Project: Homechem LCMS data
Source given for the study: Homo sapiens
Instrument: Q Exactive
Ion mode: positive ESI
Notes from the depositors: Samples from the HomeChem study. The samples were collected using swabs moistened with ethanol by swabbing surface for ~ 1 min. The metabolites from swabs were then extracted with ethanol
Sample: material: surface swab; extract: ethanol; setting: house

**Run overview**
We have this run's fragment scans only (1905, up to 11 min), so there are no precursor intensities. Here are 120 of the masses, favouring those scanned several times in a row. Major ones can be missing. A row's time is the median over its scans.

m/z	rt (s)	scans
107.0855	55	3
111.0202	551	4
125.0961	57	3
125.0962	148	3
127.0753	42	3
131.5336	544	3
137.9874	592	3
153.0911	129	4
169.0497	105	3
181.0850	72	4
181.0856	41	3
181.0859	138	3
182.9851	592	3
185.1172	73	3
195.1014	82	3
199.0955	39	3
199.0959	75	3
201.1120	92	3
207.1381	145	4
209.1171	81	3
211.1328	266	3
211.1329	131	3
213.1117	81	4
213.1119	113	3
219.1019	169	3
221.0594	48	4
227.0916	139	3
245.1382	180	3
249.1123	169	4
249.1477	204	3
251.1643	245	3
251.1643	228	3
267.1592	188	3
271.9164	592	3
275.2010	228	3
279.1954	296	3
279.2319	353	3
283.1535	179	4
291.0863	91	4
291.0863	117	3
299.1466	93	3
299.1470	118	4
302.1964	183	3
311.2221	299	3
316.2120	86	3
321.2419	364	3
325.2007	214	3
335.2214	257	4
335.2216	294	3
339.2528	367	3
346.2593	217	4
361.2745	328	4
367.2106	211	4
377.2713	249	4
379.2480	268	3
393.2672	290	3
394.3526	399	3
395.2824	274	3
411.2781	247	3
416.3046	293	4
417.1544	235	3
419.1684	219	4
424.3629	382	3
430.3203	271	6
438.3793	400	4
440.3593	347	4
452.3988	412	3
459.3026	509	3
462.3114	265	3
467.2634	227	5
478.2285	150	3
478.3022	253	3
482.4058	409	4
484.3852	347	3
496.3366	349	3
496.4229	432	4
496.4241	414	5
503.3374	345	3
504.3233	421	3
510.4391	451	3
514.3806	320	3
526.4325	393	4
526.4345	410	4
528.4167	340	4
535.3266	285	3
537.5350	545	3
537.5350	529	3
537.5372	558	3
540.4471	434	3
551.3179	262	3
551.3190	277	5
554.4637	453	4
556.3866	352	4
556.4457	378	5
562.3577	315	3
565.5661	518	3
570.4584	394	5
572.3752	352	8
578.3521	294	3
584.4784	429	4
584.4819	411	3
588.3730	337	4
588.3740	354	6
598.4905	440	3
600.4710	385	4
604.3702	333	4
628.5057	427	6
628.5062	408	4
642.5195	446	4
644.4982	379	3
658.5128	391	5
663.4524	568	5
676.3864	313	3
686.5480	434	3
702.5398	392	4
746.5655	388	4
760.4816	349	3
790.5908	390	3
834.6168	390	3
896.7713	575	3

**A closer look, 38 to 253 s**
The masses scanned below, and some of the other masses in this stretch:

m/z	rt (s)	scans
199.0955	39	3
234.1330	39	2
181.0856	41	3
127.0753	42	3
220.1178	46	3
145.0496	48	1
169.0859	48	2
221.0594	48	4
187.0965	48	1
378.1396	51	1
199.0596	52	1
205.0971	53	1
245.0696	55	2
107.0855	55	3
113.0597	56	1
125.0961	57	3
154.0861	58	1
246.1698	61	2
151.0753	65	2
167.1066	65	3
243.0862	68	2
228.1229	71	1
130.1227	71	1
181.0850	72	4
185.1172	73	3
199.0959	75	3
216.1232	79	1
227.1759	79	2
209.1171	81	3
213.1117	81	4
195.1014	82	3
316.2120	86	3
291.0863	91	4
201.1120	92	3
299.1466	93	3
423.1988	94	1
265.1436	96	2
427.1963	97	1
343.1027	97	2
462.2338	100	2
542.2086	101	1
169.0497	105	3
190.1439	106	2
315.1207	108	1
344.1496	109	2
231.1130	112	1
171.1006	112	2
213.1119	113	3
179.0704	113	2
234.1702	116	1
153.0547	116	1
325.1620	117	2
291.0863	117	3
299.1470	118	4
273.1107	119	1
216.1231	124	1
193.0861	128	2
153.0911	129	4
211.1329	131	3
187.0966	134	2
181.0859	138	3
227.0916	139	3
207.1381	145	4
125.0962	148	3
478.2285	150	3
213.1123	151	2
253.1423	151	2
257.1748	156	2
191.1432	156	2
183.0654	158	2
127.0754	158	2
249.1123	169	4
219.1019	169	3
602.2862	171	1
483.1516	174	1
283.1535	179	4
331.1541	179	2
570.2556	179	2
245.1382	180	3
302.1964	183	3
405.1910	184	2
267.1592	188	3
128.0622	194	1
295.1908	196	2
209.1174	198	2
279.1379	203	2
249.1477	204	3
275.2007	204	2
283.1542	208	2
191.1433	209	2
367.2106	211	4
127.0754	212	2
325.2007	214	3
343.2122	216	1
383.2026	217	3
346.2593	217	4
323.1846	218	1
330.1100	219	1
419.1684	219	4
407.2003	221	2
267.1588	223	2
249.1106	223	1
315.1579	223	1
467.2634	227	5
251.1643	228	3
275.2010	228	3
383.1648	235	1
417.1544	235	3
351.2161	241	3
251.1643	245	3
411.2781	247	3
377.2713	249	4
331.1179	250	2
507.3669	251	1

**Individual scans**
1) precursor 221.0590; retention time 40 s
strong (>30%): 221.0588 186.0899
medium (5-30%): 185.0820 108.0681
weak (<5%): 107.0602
Ion formula C10H10ClN4+; adduct and structure open.
Annotated peaks:
  107.0602 C6H7N2+ (C4H3ClN2 lost)
  108.0681 C6H8N2+•
  185.0820 C10H9N4+ (HCl lost)
  186.0899 C10H10N4+•
  221.0588 C10H10ClN4+ precursor

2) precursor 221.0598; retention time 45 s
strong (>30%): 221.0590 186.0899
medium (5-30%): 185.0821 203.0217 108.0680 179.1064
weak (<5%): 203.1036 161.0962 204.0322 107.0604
Ion C10H10ClN4+, likely [M+H]+ of C10H9ClN4; structure open. This scan alone may not settle the call.
Annotated peaks:
  107.0604 C6H7N2+ (C4H3ClN2 lost)
  185.0821 C10H9N4+ (HCl lost)
  186.0899 C10H10N4+•
  204.0322 C10H7ClN3+ (NH3 lost)
  221.0590 C10H10ClN4+ precursor

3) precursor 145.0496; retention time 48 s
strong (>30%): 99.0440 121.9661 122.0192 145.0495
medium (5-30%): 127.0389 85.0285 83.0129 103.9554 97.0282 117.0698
Ion formula C6H9O4+; adduct and structure open.
Annotated peaks:
  83.0129 C4H3O2+ (C2H6O2 lost)
  85.0285 C4H5O2+ (C2H4O2 lost)
  97.0282 C5H5O2+ (CH4O2 lost)
  99.0440 C5H7O2+ (CH2O2 lost)
  127.0389 C6H7O3+ (H2O lost)
  145.0495 C6H9O4+ precursor

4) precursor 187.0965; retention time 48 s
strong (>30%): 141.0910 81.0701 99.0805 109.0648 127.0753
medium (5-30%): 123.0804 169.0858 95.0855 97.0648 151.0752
Ion C9H15O4+, likely [M+H]+ of C9H14O4; structure open.
Annotated peaks:
  81.0701 C6H9+ (C3H6O4 lost)
  95.0855 C7H11+ (C2H4O4 lost)
  97.0648 C6H9O+ (C3H6O3 lost)
  99.0805 C6H11O+ (C3H4O3 lost)
  109.0648 C7H9O+ (C2H6O3 lost)
  127.0753 C7H11O2+ (C2H4O2 lost)
  141.0910 C8H13O2+ (CH2O2 lost)
  151.0752 C9H11O2+ (2 H2O lost)
  169.0858 C9H13O3+ (H2O lost)

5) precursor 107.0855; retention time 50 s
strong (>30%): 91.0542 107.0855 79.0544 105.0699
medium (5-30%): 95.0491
Ion formula C8H11+; adduct and structure open.
Structure candidates for C8H12O [M+H-H2O]+, most likely first:
  2,5-dimethylcyclohexa-2,4-dien-1-ol, CC1=CC=C(C)C(O)C1 0.07
  1,5-dimethylcyclohexa-2,4-dien-1-ol, CC1=CC=CC(C)(O)C1 0.06
  1,4-dimethylcyclohexa-2,4-dien-1-ol, CC1=CCC(C)(O)C=C1 0.05
  other 0.82
Annotated peaks:
  79.0544 C6H7+ (C2H4 lost)
  91.0542 C7H7+ (CH4 lost)
  107.0855 C8H11+ precursor

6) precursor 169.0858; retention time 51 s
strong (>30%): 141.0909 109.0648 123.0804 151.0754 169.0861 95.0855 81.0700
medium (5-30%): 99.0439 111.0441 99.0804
Elutes with scan 4, and the two masses fit one molecule, C9H14O4, as [M+H]+ there and [M+H-H2O]+ here. So this ion is probably C9H13O3+.
Annotated peaks:
  81.0700 C6H9+ (C3H4O3 lost)
  95.0855 C7H11+ (C2H2O3 lost)
  99.0439 C5H7O2+ (C4H6O lost)
  99.0804 C6H11O+ (C3H2O2 lost)
  109.0648 C7H9O+ (C2H4O2 lost)
  111.0441 C6H7O2+ (C3H6O lost)
  141.0909 C8H13O2+ (CO lost)
  151.0754 C9H11O2+ (H2O lost)
  169.0861 C9H13O3+ precursor

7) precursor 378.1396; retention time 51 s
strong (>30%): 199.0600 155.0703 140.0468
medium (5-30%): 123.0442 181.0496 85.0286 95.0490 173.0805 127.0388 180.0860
Glucosyringic acid, COc1cc(C(=O)O)cc(OC)c1OC1OC(CO)C(O)C(O)C1O or a close isomer (C15H20O10, [M+NH4]+). Class: Tannins.
Structure candidates for C15H20O10 [M+NH4]+, most likely first:
  Glucosyringic acid, COc1cc(C(=O)O)cc(OC)c1OC1OC(CO)C(O)C(O)C1O 0.40
  Benzoic acid + 1O, 2MeO, O-Hex, COc1cc(C(=O)OC2OC(CO)C(O)C(O)C2O)cc(OC)c1O 0.12
  other 0.48
Annotated peaks:
  85.0286 C4H5O2+
  95.0490 C6H7O+
  123.0442 C7H7O2+
  127.0388 C6H7O3+
  140.0468 C7H8O3+•
  155.0703 C8H11O3+
  173.0805 C8H13O4+
  180.0860 C6H14NO5+ (C9H10O5 lost)
  181.0496 C9H9O4+ (C6H15NO6 lost)
  199.0600 C9H11O5+ (C6H13NO5 lost)

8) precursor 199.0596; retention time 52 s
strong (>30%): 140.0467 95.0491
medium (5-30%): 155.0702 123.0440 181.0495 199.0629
[M+H]+ of Syringic acid (C9H10O5); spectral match. COc1cc(C(=O)O)cc(OC)c1O.
Annotated peaks:
  95.0491 C6H7O+ (C3H4O4 lost)
  123.0440 C7H7O2+ (C2H4O3 lost)
  140.0467 C7H8O3+•
  155.0702 C8H11O3+ (CO2 lost)
  181.0495 C9H9O4+ (H2O lost)

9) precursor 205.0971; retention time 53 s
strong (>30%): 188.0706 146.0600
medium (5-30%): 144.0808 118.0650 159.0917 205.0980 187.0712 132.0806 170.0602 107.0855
Neutral formula C11H12N2O2 ([M+H]+); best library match Tryptophan, SMILES NC(Cc1c[nH]c2ccccc12)C(=O)O. The spectrum does not separate it from O=C(O)CNCc1c[nH]c2ccccc12.
Annotated peaks:
  118.0650 C8H8N+ (C3H5NO2 lost)
  132.0806 C9H10N+ (C2H3NO2 lost)
  144.0808 C10H10N+ (CH3NO2 lost)
  146.0600 C9H8NO+ (C2H5NO lost)
  159.0917 C10H11N2+ (CH2O2 lost)
  170.0602 C11H8NO+ (H2O + NH3 lost)
  188.0706 C11H10NO2+ (NH3 lost)
  205.0980 C11H13N2O2+ precursor

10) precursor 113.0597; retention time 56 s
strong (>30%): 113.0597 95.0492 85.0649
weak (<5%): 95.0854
Ion C6H9O2+, likely [M+H]+ of C6H8O2; structure open.
Structure candidates for C6H8O2 [M+H]+, most likely first:
  3-Methyl-1,2-cyclopentanedione, CC1CCC(=O)C1=O 0.13
  4-methyl-2-oxopent-3-enal, CC(C)=CC(=O)C=O 0.06
  2-methylpent-2-enedial, CC(C=O)=CCC=O 0.03
  other 0.78
Annotated peaks:
  85.0649 C5H9O+ (CO lost)
  95.0492 C6H7O+ (H2O lost)
  113.0597 C6H9O2+ precursor

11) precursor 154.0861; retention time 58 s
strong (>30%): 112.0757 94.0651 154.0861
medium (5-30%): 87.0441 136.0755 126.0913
Ion formula C8H12NO2+; adduct and structure open.
Annotated peaks:
  87.0441 C4H7O2+ (C4H5N lost)
  94.0651 C6H8N+ (C2H4O2 lost)
  112.0757 C6H10NO+ (C2H2O lost)
  126.0913 C7H12NO+ (CO lost)
  136.0755 C8H10NO+ (H2O lost)
  154.0861 C8H12NO2+ precursor

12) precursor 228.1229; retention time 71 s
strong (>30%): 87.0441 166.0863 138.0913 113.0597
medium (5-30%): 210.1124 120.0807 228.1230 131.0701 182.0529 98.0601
Ion formula C11H18NO4+; adduct and structure open.
Annotated peaks:
  87.0441 C4H7O2+ (C7H11NO2 lost)
  98.0601 C5H8NO+ (C6H10O3 lost)
  113.0597 C6H9O2+ (C5H9NO2 lost)
  120.0807 C8H10N+ (C3H8O4 lost)
  131.0701 C6H11O3+ (C5H7NO lost)
  138.0913 C8H12NO+ (C3H6O3 lost)
  166.0863 C9H12NO2+ (C2H6O2 lost)
  210.1124 C11H16NO3+ (H2O lost)
  228.1230 C11H18NO4+ precursor

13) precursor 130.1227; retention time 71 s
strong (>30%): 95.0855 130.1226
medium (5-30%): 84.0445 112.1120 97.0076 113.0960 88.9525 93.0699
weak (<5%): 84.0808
Ion formula C7H16NO+; adduct and structure open.
Annotated peaks:
  84.0808 C5H10N+ (C2H6O lost)
  95.0855 C7H11+ (H2O + NH3 lost)
  112.1120 C7H14N+ (H2O lost)
  113.0960 C7H13O+ (NH3 lost)
  130.1226 C7H16NO+ precursor

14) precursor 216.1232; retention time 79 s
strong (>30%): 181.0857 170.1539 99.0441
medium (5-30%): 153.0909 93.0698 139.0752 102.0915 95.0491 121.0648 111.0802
Ion C10H18NO4+, likely [M+NH4]+ of C10H14O4; structure open.
Annotated peaks:
  93.0698 C7H9+ (C3H9NO4 lost)
  95.0491 C6H7O+ (C4H11NO3 lost)
  99.0441 C5H7O2+ (C5H11NO2 lost)
  111.0802 C7H11O+ (C3H7NO3 lost)
  121.0648 C8H9O+
  139.0752 C8H11O2+ (C2H7NO2 lost)
  153.0909 C9H13O2+ (CH5NO2 lost)
  181.0857 C10H13O3+ (H2O + NH3 lost)

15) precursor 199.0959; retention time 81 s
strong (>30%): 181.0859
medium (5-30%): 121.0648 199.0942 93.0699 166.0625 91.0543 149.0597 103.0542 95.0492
Elutes with scan 14, and together they fit one molecule, C10H14O4, as [M+NH4]+ there and [M+H]+ here. That would make the ion C10H15O4+.
Annotated peaks:
  91.0543 C7H7+ (C3H8O4 lost)
  93.0699 C7H9+ (C3H6O4 lost)
  95.0492 C6H7O+ (C4H8O3 lost)
  121.0648 C8H9O+ (C2H6O3 lost)
  166.0625 C9H10O3+•
  181.0859 C10H13O3+ (H2O lost)
  199.0942 C10H15O4+ precursor

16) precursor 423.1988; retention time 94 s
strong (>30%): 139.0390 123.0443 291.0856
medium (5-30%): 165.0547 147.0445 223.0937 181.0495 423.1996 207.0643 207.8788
Ion formula C20H32NaO8+; adduct and structure open.
Annotated peaks:
  123.0443 C7H7O2+
  139.0390 C7H7O3+
  147.0445 C9H7O2+
  165.0547 C9H9O3+
  181.0495 C9H9O4+
  207.0643 C11H11O4+
  223.0937 C10H16NaO4+
  423.1996 C20H32NaO8+ precursor

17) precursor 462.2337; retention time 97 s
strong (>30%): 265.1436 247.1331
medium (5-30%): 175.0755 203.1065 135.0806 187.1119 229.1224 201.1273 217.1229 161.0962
Ion C21H36NO10+, likely [M+NH4]+ of C21H32O10; structure open.
Structure candidates for C21H32O10 [M+NH4]+, most likely first:
  dihydrophaseic acid 4-O-glucoside, CC(C=CC1(O)C2(C)COC1(C)CC(OC1OC(CO)C(O)C(O)C1O)C2)=CC(=O)O 0.27
  CC1C2(OC3OC(CO)C(O)C(O)C3O)CC34CC(=O)OC3(CC(O)C4C)C1(C)CO2 0.05
  other 0.68
Annotated peaks:
  161.0962 C11H13O+
  175.0755 C11H11O2+
  187.1119 C13H15O+
  201.1273 C14H17O+
  203.1065 C13H15O2+
  217.1229 C14H17O2+
  229.1224 C15H17O2+
  247.1331 C15H19O3+
  265.1436 C15H21O4+ (C6H15NO6 lost)

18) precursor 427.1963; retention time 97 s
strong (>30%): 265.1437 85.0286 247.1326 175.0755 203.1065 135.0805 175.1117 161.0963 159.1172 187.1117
Comes out with scan 17, and the two masses fit one molecule, C21H32O10, as [M+NH4]+ there and [M+H-H2O]+ here. The ion is then C21H31O9+.
Annotated peaks:
  85.0286 C4H5O2+
  159.1172 C12H15+
  161.0963 C11H13O+
  175.0755 C11H11O2+
  175.1117 C12H15O+
  187.1117 C13H15O+
  203.1065 C13H15O2+
  247.1326 C15H19O3+ (C6H12O6 lost)
  265.1437 C15H21O4+ (C6H10O5 lost)

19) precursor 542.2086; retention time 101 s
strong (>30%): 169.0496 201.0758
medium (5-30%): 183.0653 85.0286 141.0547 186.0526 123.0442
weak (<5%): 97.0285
Ion C21H36NO15+, likely [M+NH4]+ of C21H32O15; structure open. Class: Organooxygen compounds.
Structure candidates for C21H32O15 [M+NH4]+, most likely first:
  COc1cc(OC2OC(CO)C(O)C(O)C2O)c(OC)c(OC)c1OC1OC(CO)C(O)C(O)C1O (in silico) 0.13
  COc1cc(OC)c(OC2OC(CO)C(O)C(O)C2O)c(OC)c1OC1OC(CO)C(O)C(O)C1O (in silico) 0.03
  other 0.84
Annotated peaks:
  85.0286 C4H5O2+
  97.0285 C5H5O2+
  123.0442 C7H7O2+
  141.0547 C7H9O3+
  169.0496 C8H9O4+
  183.0653 C9H11O4+
  201.0758 C9H13O5+

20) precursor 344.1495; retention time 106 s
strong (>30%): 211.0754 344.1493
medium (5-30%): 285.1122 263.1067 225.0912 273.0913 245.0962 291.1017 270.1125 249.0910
Ion formula probably C19H22NO5+.
Annotated peaks:
  211.0754 C14H11O2+ (C5H11NO3 lost)
  225.0912 C15H13O2+ (C4H9NO3 lost)
  245.0962 C18H13O+
  249.0910 C17H13O2+
  263.1067 C18H15O2+
  270.1125 C16H16NO3+ (C3H6O2 lost)
  273.0913 C19H13O2+
  285.1122 C17H17O4+ (C2H5NO lost)
  291.1017 C19H15O3+ (2 H2O + NH3 lost)
  344.1493 C19H22NO5+ precursor

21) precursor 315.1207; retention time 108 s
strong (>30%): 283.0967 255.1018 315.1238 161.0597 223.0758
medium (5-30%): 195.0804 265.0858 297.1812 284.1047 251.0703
Ion formula C18H19O5+; adduct and structure open.
Annotated peaks:
  161.0597 C10H9O2+ (C8H10O3 lost)
  195.0804 C14H11O+ (C4H8O4 lost)
  223.0758 C15H11O2+ (C3H8O3 lost)
  251.0703 C16H11O3+
  255.1018 C16H15O3+ (C2H4O2 lost)
  265.0858 C17H13O3+
  283.0967 C17H15O4+ (CH4O lost)
  284.1047 C17H16O4+•
  315.1238 C18H19O5+ precursor

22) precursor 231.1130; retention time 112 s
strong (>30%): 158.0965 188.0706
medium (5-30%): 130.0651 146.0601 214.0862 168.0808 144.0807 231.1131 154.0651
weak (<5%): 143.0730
Putatively Tetrahydroharman-3-carboxylic acid (C13H14N2O2, [M+H]+): CC1NC(C(=O)O)Cc2c1[nH]c1ccccc21.
Annotated peaks:
  130.0651 C9H8N+ indolylmethyl (quinolinium)
  144.0807 C10H10N+ (C3H5NO2 lost)
  146.0601 C9H8NO+ (C4H7NO lost)
  154.0651 C11H8N+ (C2H7NO2 lost)
  158.0965 C11H12N+ (C2H3NO2 lost)
  168.0808 C12H10N+ (CH5NO2 lost)
  188.0706 C11H10NO2+ (C2H5N lost)
  214.0862 C13H12NO2+ (NH3 lost)
  231.1131 C13H15N2O2+ precursor

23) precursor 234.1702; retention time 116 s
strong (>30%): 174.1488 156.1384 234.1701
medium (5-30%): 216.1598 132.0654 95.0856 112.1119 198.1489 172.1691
Ion C11H24NO4+, likely [M+H]+ of C11H23NO4; structure open.
Structure candidates for C11H23NO4 [M+H]+, most likely first:
  CCCCCC(O)C(CC(=O)O)NCCO (in silico) 0.10
  other 0.90
Annotated peaks:
  95.0856 C7H11+
  112.1119 C7H14N+ (C4H10O4 lost)
  132.0654 C5H10NO3+ (C6H14O lost)
  156.1384 C9H18NO+ (C2H6O3 lost)
  172.1691 C10H22NO+ (CH2O3 lost)
  174.1488 C9H20NO2+ (C2H4O2 lost)
  198.1489 C11H20NO2+ (2 H2O lost)
  216.1598 C11H22NO3+ (H2O lost)
  234.1701 C11H24NO4+ precursor

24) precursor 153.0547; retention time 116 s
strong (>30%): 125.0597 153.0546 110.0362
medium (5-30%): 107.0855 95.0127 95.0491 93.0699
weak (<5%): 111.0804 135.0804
Ion formula C8H9O3+; adduct and structure open.
Annotated peaks:
  95.0127 C5H3O2+ (C3H6O lost)
  95.0491 C6H7O+ (C2H2O2 lost)
  110.0362 C6H6O2+•
  125.0597 C7H9O2+ (CO lost)
  153.0546 C8H9O3+ precursor

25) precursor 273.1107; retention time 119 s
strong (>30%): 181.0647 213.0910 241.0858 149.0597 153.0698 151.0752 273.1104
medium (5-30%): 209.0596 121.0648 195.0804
Ion C16H17O4+, likely [M+H]+ of C16H16O4; structure open. Class: Stilbenes.
Structure candidates for C16H16O4 [M+H]+, most likely first:
  3,3'-dimethoxystilbene-4,4'-diol, COc1cc(C=Cc2ccc(O)c(OC)c2)ccc1O 0.09
  COc1ccc(C=Cc2ccc(OC)c(O)c2)cc1O 0.07
  other 0.84
Annotated peaks:
  121.0648 C8H9O+ (C8H8O3 lost)
  149.0597 C9H9O2+ (C7H8O2 lost)
  151.0752 C9H11O2+ (C7H6O2 lost)
  153.0698 C12H9+ (C4H8O4 lost)
  181.0647 C13H9O+ (C3H8O3 lost)
  195.0804 C14H11O+ (C2H6O3 lost)
  209.0596 C14H9O2+
  213.0910 C14H13O2+ (C2H4O2 lost)
  241.0858 C15H13O3+ (CH4O lost)
  273.1104 C16H17O4+ precursor

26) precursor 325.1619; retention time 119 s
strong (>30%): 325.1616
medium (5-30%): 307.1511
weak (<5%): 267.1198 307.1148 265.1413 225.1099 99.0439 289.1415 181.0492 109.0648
Ion C15H26NaO6+, likely [M+Na]+ of C15H26O6; structure open.
Annotated peaks:
  99.0439 C5H7O2+
  109.0648 C7H9O+
  225.1099 C10H18NaO4+ (C5H8O2 lost)
  265.1413 C13H22NaO4+ (C2H4O2 lost)
  267.1198 C12H20NaO5+ (C3H6O lost)
  307.1511 C15H24NaO5+ (H2O lost)
  325.1616 C15H26NaO6+ precursor

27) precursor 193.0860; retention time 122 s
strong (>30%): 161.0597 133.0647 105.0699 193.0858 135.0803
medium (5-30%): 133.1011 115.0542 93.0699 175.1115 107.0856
Ion formula C11H13O3+; adduct and structure open.
Annotated peaks:
  93.0699 C7H9+ (C4H4O3 lost)
  105.0699 C8H9+ (C3H4O3 lost)
  107.0856 C8H11+ (C3H2O3 lost)
  115.0542 C9H7+ (C2H6O3 lost)
  133.0647 C9H9O+ (C2H4O2 lost)
  161.0597 C10H9O2+ (CH4O lost)
  193.0858 C11H13O3+ precursor

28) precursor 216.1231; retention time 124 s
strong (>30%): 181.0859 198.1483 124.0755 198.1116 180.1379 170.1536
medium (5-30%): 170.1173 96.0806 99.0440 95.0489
Ion formula C10H18NO4+; adduct and structure open.
Annotated peaks:
  95.0489 C6H7O+ (C4H11NO3 lost)
  96.0806 C6H10N+ (C4H8O4 lost)
  99.0440 C5H7O2+ (C5H11NO2 lost)
  124.0755 C7H10NO+ (C3H8O3 lost)
  170.1173 C9H16NO2+ (CH2O2 lost)
  181.0859 C10H13O3+ (H2O + NH3 lost)
  198.1116 C10H16NO3+ (H2O lost)

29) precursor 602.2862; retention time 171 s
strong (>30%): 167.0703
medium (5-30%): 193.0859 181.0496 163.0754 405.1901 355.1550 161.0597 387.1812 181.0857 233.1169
Ranked ion formulas (unconfirmed): C34H40N3O7+, score 0.10.

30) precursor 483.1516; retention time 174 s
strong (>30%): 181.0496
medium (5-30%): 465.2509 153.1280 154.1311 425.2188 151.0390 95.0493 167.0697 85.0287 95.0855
Ion C22H27O12+, likely [M+H]+ of C22H26O12; structure open.
Structure candidates for C22H26O12 [M+H]+, most likely first:
  4-Hydroxy-2-methoxyphenol 1-O-(6-O-syringoyl)glucoside, COc1cc(O)ccc1OC1OC(COC(=O)c2cc(OC)c(O)c(OC)c2)C(O)C(O)C1O 0.13
  COc1cc(OC2OC(COC(=O)c3cc(OC)c(O)c(OC)c3)C(O)C(O)C2O)ccc1O 0.11
  other 0.76
Annotated peaks:
  85.0287 C4H5O2+
  95.0493 C6H7O+
  95.0855 C7H11+
  151.0390 C8H7O3+
  153.1280 C10H17O+
  167.0697 C9H11O3+
  181.0496 C9H9O4+

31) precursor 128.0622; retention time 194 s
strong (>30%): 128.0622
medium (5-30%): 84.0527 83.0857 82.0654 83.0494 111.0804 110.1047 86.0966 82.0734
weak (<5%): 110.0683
Unknown.

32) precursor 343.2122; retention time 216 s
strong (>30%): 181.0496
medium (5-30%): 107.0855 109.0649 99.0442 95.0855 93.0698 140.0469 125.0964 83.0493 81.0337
Ion formula probably C18H31O6+.
Annotated peaks:
  81.0337 C5H5O+
  83.0493 C5H7O+
  93.0698 C7H9+
  95.0855 C7H11+
  99.0442 C5H7O2+
  107.0855 C8H11+
  109.0649 C7H9O+
  181.0496 C9H9O4+

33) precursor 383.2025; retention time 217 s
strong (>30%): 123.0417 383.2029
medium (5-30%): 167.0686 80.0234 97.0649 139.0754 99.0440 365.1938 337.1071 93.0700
Ion formula probably C18H32NaO7+. Another ion of the same compound would help confirm this.
Annotated peaks:
  93.0700 C7H9+
  97.0649 C6H9O+
  99.0440 C5H7O2+
  123.0417 C5H8NaO2+
  139.0754 C8H11O2+
  167.0686 C7H12NaO3+
  365.1938 C18H30NaO6+ (H2O lost)
  383.2029 C18H32NaO7+ precursor

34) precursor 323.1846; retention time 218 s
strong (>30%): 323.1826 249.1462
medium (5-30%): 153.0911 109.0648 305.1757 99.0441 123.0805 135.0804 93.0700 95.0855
Small ions: 109.0648 C7H9O+, 99.0441 C5H7O2+, 95.0855 C7H11+, 93.0700 C7H9+.

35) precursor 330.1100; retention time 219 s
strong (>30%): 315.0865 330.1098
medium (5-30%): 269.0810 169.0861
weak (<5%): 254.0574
Likely metal adduct ion.

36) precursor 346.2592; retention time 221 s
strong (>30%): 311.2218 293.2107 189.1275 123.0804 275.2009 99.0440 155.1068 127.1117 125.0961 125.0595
Ion C18H36NO5+, likely [M+NH4]+ of C18H32O5; structure open.
Annotated peaks:
  99.0440 C5H7O2+
  125.0595 C7H9O2+
  127.1117 C8H15O+
  155.1068 C9H15O2+ (C9H21NO3 lost)
  189.1275 C13H17O+
  275.2009 C18H27O2+
  293.2107 C18H29O3+ (2 H2O + NH3 lost)
  311.2218 C18H31O4+ (H2O + NH3 lost)

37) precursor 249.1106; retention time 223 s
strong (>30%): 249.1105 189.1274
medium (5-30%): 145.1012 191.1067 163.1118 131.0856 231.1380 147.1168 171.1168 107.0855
Ion C12H18NaO4+, likely [M+Na]+ of C12H18O4; structure open. Another ion of the same compound would help confirm this.
Annotated peaks:
  107.0855 C8H11+ (C4H7NaO4 lost)
  131.0856 C10H11+
  145.1012 C11H13+
  147.1168 C11H15+ (CH3NaO4 lost)
  163.1118 C11H15O+ (CH3NaO3 lost)
  191.1067 C12H15O2+
  249.1105 C12H18NaO4+ precursor

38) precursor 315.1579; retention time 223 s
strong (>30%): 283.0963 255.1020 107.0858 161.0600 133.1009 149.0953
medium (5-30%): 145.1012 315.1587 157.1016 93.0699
Ion formula C19H23O4+; adduct and structure open. May be an in-source fragment.
Annotated peaks:
  93.0699 C7H9+
  107.0858 C8H11+
  133.1009 C10H13+ (C9H10O4 lost)
  145.1012 C11H13+ (C8H10O4 lost)
  149.0953 C10H13O+ (C9H10O3 lost)
  157.1016 C12H13+ (C7H10O4 lost)
  161.0600 C10H9O2+ (C9H14O2 lost)
  255.1020 C16H15O3+ (C3H8O lost)
  315.1587 C19H23O4+ precursor

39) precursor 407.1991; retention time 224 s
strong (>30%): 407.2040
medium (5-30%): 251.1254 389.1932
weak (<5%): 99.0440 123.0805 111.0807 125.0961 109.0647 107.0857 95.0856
Small ions: 111.0807 C7H11O+, 109.0647 C7H9O+, 107.0857 C8H11+, 99.0440 C5H7O2+, 95.0856 C7H11+.

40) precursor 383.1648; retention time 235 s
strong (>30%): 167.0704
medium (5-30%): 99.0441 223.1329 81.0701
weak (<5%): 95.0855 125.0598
Ranked ion formulas (unconfirmed): C26H23O3+, score 0.69. Assuming C26H23O3+: fragments: 167.0704 C9H11O3+, 125.0598 C7H9O2+, 99.0441 C5H7O2+, 95.0855 C7H11+, 81.0701 C6H9+.

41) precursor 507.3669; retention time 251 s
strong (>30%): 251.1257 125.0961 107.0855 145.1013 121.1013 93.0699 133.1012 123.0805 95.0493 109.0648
Ion C30H51O6+, likely [M+H]+ of C30H50O6; structure open.
Annotated peaks:
  93.0699 C7H9+
  95.0493 C6H7O+
  107.0855 C8H11+
  109.0648 C7H9O+
  133.1012 C10H13+
  145.1013 C11H13+

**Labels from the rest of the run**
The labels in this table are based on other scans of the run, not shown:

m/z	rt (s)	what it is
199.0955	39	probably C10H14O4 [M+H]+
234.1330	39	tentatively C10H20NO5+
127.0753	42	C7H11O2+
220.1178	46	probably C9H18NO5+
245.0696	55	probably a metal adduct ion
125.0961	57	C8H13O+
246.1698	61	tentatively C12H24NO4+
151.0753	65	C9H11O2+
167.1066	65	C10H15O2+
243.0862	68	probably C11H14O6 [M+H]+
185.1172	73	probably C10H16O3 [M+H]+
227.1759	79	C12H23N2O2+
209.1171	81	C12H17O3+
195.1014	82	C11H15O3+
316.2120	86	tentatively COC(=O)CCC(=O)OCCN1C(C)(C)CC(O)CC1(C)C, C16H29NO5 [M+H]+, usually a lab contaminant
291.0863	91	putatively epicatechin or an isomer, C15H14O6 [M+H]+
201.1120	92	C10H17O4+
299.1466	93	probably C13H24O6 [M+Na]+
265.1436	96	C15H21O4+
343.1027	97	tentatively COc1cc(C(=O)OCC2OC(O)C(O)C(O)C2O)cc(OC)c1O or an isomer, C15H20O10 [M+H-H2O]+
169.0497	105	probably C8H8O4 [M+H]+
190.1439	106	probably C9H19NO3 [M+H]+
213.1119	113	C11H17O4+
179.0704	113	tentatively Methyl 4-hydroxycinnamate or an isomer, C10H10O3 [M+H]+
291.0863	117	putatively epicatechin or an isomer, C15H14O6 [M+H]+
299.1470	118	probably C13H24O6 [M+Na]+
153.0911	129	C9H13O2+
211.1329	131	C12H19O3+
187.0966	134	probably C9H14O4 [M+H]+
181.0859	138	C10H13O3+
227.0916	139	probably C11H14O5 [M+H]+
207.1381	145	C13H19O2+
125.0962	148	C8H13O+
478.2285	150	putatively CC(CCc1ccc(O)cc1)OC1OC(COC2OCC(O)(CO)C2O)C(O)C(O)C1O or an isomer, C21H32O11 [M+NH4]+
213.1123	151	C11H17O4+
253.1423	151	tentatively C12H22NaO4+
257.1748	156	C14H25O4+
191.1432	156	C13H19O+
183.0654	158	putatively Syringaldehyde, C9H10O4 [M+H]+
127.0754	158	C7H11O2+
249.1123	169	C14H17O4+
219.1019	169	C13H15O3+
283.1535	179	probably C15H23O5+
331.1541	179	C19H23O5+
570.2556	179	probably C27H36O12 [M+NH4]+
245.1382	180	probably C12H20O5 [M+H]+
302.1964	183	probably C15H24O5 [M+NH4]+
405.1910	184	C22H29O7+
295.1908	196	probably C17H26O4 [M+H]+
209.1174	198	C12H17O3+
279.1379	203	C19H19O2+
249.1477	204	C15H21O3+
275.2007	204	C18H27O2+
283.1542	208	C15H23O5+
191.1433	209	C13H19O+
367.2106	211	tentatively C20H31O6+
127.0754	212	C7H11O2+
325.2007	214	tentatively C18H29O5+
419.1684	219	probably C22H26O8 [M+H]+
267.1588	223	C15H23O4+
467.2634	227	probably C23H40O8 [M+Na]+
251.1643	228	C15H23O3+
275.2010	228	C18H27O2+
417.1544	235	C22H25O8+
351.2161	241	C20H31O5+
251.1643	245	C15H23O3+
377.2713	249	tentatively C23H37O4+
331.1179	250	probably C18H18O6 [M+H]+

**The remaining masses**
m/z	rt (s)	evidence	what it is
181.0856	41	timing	probably [M+H-H2O]+ of the molecule that gives 199.0955 (C10H14O4)
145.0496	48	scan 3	C6H9O4+
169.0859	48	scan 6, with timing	probably [M+H-H2O]+ of the molecule that gives 187.0965 (C9H14O4)
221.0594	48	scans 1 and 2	probably C10H9ClN4 [M+H]+
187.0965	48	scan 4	probably C9H14O4 [M+H]+
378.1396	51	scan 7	Glucosyringic acid or an isomer, C15H20O10 [M+NH4]+
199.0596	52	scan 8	putatively Syringic acid, C9H10O5 [M+H]+
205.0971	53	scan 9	putatively Tryptophan or an isomer, C11H12N2O2 [M+H]+
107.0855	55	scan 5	C8H11+
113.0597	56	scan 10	probably C6H8O2 [M+H]+
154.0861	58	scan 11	C8H12NO2+
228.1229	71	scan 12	C11H18NO4+
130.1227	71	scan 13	C7H16NO+
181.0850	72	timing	probably [M+H-H2O]+ of the molecule that gives 199.0959 (C10H14O4)
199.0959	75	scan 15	probably C10H14O4 [M+H]+
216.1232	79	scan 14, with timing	probably [M+NH4]+ of the molecule that gives 199.0959 (C10H14O4)
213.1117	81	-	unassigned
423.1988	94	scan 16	C20H32NaO8+
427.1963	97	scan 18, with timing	probably [M+H-H2O]+ of the molecule that gives 462.2338 (C21H32O10)
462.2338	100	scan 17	probably C21H32O10 [M+NH4]+
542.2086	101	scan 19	probably C21H32O15 [M+NH4]+
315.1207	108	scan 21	C18H19O5+
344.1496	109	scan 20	tentatively C19H22NO5+
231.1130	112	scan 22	putatively Tetrahydroharman-3-carboxylic acid, C13H14N2O2 [M+H]+
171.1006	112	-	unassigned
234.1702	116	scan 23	probably C11H23NO4 [M+H]+
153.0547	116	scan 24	C8H9O3+
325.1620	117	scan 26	probably C15H26O6 [M+Na]+
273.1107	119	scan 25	probably C16H16O4 [M+H]+
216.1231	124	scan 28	C10H18NO4+
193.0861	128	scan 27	C11H13O3+
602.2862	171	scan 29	unassigned
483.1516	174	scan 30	probably C22H26O12 [M+H]+
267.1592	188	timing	probably [M+H-H2O]+ of the molecule that gives 302.1964 (C15H24O5)
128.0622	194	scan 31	unassigned
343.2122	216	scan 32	tentatively C18H31O6+
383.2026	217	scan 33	tentatively C18H32NaO7+
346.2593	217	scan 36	probably C18H32O5 [M+NH4]+
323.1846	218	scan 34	unassigned
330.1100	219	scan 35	probably a metal adduct ion
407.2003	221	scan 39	unassigned
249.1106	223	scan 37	probably C12H18O4 [M+Na]+
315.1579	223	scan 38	probably C19H23O4+
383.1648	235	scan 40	unassigned
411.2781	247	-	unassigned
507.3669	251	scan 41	probably C30H50O6 [M+H]+

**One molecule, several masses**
- At 39 s, 2 masses probably come from one molecule, C10H14O4: 199.0955 [M+H]+ and 181.0856 [M+H-H2O]+.
- At 48 s, 2 masses probably come from one molecule, C9H14O4: 187.0965 [M+H]+ and 169.0859 [M+H-H2O]+.
- At 75 s, 3 masses probably come from one molecule, C10H14O4: 199.0959 [M+H]+, 216.1232 [M+NH4]+ and 181.0850 [M+H-H2O]+.
- At 100 s, 2 masses probably come from one molecule, C21H32O10: 462.2338 [M+NH4]+ and 427.1963 [M+H-H2O]+.
- At 183 s, 2 masses probably come from one molecule, C15H24O5: 302.1964 [M+NH4]+ and 267.1592 [M+H-H2O]+.